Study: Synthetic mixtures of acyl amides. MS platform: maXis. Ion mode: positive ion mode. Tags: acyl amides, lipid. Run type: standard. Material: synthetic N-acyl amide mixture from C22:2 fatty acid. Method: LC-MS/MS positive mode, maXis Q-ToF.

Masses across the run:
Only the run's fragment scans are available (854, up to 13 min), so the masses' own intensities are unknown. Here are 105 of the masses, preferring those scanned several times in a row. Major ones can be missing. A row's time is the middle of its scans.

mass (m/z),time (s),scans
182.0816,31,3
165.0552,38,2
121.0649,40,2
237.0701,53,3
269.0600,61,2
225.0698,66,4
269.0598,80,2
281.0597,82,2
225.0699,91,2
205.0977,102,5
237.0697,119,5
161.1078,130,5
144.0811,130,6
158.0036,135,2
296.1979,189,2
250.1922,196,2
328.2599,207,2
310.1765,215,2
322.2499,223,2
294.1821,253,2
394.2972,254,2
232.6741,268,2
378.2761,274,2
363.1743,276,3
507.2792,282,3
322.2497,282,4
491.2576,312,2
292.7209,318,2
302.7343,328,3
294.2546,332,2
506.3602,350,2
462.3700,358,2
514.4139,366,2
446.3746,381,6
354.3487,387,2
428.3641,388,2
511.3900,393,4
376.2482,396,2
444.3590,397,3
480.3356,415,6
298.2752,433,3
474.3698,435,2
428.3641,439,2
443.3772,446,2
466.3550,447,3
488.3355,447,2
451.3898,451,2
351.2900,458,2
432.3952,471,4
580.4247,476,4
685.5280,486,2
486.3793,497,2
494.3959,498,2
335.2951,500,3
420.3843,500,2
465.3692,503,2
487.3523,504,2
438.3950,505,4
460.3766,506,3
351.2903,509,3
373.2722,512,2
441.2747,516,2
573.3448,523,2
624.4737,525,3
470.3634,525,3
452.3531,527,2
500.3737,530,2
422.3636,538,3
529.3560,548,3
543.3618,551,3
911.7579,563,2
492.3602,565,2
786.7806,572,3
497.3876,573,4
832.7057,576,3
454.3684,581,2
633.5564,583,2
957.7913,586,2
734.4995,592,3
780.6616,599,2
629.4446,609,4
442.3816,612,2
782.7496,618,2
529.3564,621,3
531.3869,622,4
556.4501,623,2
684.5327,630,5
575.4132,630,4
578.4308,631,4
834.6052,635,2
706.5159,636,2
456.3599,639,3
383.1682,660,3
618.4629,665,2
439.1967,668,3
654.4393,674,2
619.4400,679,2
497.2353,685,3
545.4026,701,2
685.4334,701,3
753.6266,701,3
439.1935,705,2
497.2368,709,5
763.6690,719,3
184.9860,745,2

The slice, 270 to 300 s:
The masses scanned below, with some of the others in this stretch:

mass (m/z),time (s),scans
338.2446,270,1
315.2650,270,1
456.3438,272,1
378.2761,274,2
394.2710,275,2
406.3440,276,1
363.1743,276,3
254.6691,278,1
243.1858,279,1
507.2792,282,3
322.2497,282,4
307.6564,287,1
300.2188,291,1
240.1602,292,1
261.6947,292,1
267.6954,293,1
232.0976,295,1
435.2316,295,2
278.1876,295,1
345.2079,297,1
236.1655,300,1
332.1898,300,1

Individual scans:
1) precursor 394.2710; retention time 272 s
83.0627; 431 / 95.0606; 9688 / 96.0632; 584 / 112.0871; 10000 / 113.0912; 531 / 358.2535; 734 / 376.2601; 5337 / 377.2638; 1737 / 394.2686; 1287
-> C21H36N3O4+; most likely C21H35N3O4 as [M+H]+. No structure assigned. Class: Fatty Acyls.
Annotated peaks:
  95.0606 C5H7N2+
  112.0871 C5H10N3+
  376.2601 C21H34N3O3+ (loss of H2O)
  394.2686 C21H36N3O4+ precursor

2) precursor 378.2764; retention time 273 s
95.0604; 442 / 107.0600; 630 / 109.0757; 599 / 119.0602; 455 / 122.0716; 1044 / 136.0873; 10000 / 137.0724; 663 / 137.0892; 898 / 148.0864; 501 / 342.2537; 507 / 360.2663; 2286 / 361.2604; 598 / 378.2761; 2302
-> Mass differences fit H2O to 360.2663. Tentative formulas, best first: C21H36N3O3+ 0.54. Top candidate: [M+H]+ of C21H35N3O3. Under C21H36N3O3+: assigned product ions: 360.2663 C21H34N3O2+, 342.2537 C21H32N3O+, 148.0864 C8H10N3+, 136.0873 C7H10N3+, 122.0716 C6H8N3+, 119.0602 C7H7N2+, 109.0757 C6H9N2+, 107.0600 C6H7N2+, 95.0604 C5H7N2+. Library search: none.

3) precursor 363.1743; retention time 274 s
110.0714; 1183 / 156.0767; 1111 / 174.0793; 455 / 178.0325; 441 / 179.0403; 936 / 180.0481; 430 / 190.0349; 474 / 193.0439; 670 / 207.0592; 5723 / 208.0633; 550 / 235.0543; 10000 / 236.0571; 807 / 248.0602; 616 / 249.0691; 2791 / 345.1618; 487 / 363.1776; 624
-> Small ions: 156.0767 C6H10N3O2+, 110.0714 C5H8N3+. Tentative formulas, best first: C19H27N2O3S+ 0.35. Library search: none.

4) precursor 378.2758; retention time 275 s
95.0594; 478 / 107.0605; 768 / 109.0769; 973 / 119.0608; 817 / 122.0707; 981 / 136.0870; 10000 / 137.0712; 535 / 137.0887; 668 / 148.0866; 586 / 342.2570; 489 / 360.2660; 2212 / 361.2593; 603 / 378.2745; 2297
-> Formula C21H35N3O3 ([M+H]+), rings plus double bonds: 6. No structure assigned.
Annotated peaks:
  107.0605 C6H7N2+
  109.0769 C6H9N2+
  119.0608 C7H7N2+
  122.0707 C6H8N3+
  136.0870 C7H10N3+
  137.0712 C7H9N2O+
  148.0866 C8H10N3+
  360.2660 C21H34N3O2+ (loss of H2O)
  378.2745 C21H36N3O3+ precursor

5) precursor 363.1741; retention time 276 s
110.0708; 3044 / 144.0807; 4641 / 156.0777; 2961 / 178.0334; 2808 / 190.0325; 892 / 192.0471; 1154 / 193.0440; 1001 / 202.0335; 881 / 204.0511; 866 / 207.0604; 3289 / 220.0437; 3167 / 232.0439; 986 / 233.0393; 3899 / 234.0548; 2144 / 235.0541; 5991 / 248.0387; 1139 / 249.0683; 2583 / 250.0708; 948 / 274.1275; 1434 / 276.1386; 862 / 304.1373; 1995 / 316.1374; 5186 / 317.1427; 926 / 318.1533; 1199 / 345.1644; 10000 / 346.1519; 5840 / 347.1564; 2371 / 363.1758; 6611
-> Mass differences fit H2O to 345.1644, CH3NO to 318.1533. Small ions: 110.0708 C5H8N3+. No confident formula. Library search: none.

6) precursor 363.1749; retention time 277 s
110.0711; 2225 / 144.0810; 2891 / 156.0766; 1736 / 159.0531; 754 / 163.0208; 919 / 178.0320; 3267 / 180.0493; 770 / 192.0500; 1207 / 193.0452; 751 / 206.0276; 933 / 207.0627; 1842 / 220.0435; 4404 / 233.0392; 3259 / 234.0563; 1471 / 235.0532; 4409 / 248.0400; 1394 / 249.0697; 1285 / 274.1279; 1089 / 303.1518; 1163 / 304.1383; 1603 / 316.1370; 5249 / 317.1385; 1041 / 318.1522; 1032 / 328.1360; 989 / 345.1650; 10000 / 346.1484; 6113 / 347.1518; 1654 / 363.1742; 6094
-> Mass differences fit NH3 to 346.1484, H2O to 345.1650. Small ions: 156.0766 C6H10N3O2+, 110.0711 C5H8N3+. Tentative formulas, best first: C19H27N2O3S+ 0.32; C13H28N2NaO8+ 0.12. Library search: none.

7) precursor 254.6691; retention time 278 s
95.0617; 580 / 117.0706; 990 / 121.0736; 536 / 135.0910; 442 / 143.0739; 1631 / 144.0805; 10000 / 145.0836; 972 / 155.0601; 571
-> No confident formula. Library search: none.

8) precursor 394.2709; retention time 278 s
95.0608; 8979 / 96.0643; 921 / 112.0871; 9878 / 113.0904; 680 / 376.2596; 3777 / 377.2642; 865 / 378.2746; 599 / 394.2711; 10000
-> C21H36N3O4+; most likely C21H35N3O4 as [M+H]+. No structure assigned.
Annotated peaks:
  95.0608 C5H7N2+
  112.0871 C5H10N3+
  376.2596 C21H34N3O3+ (loss of H2O)
  394.2711 C21H36N3O4+ precursor

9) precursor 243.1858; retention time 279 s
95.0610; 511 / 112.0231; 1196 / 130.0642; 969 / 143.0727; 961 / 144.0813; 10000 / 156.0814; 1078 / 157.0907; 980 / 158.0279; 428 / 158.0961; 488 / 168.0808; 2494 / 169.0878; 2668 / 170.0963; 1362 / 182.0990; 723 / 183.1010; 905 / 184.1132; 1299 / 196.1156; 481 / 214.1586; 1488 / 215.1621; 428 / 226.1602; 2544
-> C16H23N2+; most likely C16H22N2 as [M+H]+. No structure assigned.
Structure candidates for C16H22N2 [M+H]+, most likely first:
  1-pentyl-2,3,4,9-tetrahydro-1H-pyrido[3,4-b]indole, CCCCCC1NCCc2c1[nH]c1ccccc21 (14%)
  CCCCC1(C)NCCc2c1[nH]c1ccccc21 (in silico) (5%)
  other (81%)
Annotated peaks:
  95.0610 C5H7N2+
  156.0814 C11H10N+ (loss of C5H13N)
  170.0963 C12H12N+ (loss of C4H11N)
  184.1132 C13H14N+ (loss of C3H9N)
  214.1586 C15H20N+ (loss of CH3N)
  226.1602 C16H20N+ (loss of NH3)

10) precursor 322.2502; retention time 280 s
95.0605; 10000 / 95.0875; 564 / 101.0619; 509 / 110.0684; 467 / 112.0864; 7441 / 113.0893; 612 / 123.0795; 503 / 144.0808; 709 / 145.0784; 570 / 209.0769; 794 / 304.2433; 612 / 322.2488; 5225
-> C18H32N3O2+; most likely C18H31N3O2 as [M+H]+. No structure assigned. Class: Fatty Acyls.
Annotated peaks:
  95.0605 C5H7N2+
  112.0864 C5H10N3+
  322.2488 C18H32N3O2+ precursor

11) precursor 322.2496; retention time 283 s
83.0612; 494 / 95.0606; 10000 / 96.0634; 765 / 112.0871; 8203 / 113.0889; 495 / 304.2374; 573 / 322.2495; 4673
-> C18H32N3O2+; most likely C18H31N3O2 as [M+H]+. No structure assigned.
Annotated peaks:
  83.0612 C4H7N2+
  95.0606 C5H7N2+
  112.0871 C5H10N3+
  322.2495 C18H32N3O2+ precursor

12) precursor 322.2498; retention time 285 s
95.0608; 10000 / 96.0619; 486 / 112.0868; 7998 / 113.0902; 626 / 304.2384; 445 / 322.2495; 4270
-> C18H32N3O2+; most likely C18H31N3O2 as [M+H]+. No structure assigned.
Annotated peaks:
  95.0608 C5H7N2+
  112.0868 C5H10N3+
  304.2384 C18H30N3O+ (loss of H2O)
  322.2495 C18H32N3O2+ precursor

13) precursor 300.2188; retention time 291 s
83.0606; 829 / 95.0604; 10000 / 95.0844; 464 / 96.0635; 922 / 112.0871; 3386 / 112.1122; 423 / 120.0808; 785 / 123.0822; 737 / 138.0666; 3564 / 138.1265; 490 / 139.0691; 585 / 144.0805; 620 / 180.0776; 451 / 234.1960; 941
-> Best ion formula, uncertain: C17H26N5+.
Annotated peaks:
  83.0606 C4H7N2+
  95.0604 C5H7N2+
  112.0871 C5H10N3+
  112.1122 C7H14N+
  120.0808 C8H10N+
  234.1960 C14H24N3+ (loss of C3H2N2)

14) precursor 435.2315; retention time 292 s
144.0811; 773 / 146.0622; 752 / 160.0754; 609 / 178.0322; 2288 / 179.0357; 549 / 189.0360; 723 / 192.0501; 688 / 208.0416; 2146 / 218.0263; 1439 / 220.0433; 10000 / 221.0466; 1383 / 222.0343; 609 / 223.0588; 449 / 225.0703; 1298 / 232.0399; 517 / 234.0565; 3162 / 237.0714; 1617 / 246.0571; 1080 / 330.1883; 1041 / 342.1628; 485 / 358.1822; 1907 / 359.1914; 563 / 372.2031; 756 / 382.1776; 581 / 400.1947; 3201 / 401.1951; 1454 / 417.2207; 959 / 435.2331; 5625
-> Best ion formula, uncertain: C23H35N2O4S+.
Annotated peaks:
  160.0754 C10H10NO+
  178.0322 C9H8NOS+
  220.0433 C11H10NO2S+
  223.0588 C15H11S+
  330.1883 C20H28NOS+
  400.1947 C23H30NO3S+ (loss of H2O + NH3)
  417.2207 C23H33N2O3S+ (loss of H2O)
  435.2331 C23H35N2O4S+ precursor

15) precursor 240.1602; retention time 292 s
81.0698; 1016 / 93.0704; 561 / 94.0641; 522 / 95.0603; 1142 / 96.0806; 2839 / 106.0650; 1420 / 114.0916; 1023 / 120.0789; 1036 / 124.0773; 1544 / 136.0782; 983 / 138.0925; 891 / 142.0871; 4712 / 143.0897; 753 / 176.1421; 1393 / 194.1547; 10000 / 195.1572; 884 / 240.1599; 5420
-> The ion is C13H22NO3+.
Annotated peaks:
  81.0698 C6H9+
  93.0704 C7H9+
  96.0806 C6H10N+
  106.0650 C7H8N+
  114.0916 C6H12NO+
  138.0925 C8H12NO+
  142.0871 C7H12NO2+ (loss of C6H10O)
  194.1547 C12H20NO+ (loss of CH2O2)
  240.1599 C13H22NO3+ precursor

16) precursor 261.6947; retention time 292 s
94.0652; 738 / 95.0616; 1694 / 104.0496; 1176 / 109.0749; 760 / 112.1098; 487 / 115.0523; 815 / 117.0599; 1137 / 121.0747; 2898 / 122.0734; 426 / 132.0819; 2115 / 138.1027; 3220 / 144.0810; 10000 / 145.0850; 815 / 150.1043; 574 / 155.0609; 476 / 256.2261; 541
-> No confident formula. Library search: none.

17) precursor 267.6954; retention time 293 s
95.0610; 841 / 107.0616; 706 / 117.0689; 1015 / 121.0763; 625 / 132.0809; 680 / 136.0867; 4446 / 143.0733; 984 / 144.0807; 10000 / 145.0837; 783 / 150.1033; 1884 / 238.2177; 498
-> No confident formula. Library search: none.

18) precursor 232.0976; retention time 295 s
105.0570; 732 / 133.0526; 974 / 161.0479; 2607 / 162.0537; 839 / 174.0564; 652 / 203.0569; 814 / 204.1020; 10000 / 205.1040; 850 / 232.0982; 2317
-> The ion is C13H14NO3+.
Annotated peaks:
  161.0479 C9H7NO2+•
  204.1020 C12H14NO2+ (loss of CO)
  232.0982 C13H14NO3+ precursor

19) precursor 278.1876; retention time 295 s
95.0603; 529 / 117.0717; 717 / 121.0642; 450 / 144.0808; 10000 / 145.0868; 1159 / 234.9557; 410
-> Small ions: 95.0603 C5H7N2+. No confident formula. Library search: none.

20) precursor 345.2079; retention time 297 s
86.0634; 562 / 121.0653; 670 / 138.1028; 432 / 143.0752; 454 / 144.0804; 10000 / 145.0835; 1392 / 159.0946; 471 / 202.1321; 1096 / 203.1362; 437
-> Small ions: 121.0653 C8H9O+. No confident formula. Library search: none.

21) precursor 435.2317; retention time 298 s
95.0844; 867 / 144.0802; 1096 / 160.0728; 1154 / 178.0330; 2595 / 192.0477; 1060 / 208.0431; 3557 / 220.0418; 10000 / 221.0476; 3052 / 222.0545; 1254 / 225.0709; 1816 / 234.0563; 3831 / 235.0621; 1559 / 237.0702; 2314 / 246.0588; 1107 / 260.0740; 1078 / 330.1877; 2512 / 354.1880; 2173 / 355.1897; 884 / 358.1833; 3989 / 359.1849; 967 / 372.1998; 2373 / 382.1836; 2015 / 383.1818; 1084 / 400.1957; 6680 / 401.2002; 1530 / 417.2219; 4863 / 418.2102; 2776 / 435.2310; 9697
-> Best ion formula, uncertain: C23H35N2O4S+.
Annotated peaks:
  178.0330 C9H8NOS+
  192.0477 C10H10NOS+
  208.0431 C10H10NO2S+
  222.0545 C14H8NO2+
  234.0563 C15H8NO2+
  246.0588 C13H12NO2S+
  260.0740 C14H14NO2S+
  330.1877 C20H28NOS+
  354.1880 C22H28NOS+
  358.1833 C21H28NO2S+ (loss of C2H7NO2)
  372.1998 C22H30NO2S+ (loss of CH5NO2)
  382.1836 C23H28NO2S+ (loss of 2 H2O + NH3)
  400.1957 C23H30NO3S+ (loss of H2O + NH3)
  417.2219 C23H33N2O3S+ (loss of H2O)
  435.2310 C23H35N2O4S+ precursor

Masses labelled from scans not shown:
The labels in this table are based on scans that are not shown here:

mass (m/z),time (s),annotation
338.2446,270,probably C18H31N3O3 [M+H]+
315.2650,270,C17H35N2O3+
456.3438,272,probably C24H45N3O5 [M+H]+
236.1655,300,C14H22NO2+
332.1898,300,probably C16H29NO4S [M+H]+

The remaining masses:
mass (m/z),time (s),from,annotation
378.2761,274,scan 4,probably C21H35N3O3 [M+H]+
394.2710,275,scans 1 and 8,probably C21H35N3O4 [M+H]+
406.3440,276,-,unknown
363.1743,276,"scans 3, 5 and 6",unknown
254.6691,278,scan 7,unknown
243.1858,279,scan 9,probably C16H22N2 [M+H]+
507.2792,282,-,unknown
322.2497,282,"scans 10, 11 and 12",probably C18H31N3O2 [M+H]+
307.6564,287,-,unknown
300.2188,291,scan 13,tentatively C17H26N5+
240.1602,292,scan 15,C13H22NO3+
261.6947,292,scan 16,unknown
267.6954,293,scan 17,unknown
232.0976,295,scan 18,C13H14NO3+
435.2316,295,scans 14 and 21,tentatively C23H35N2O4S+
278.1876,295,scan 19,unknown
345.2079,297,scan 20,unknown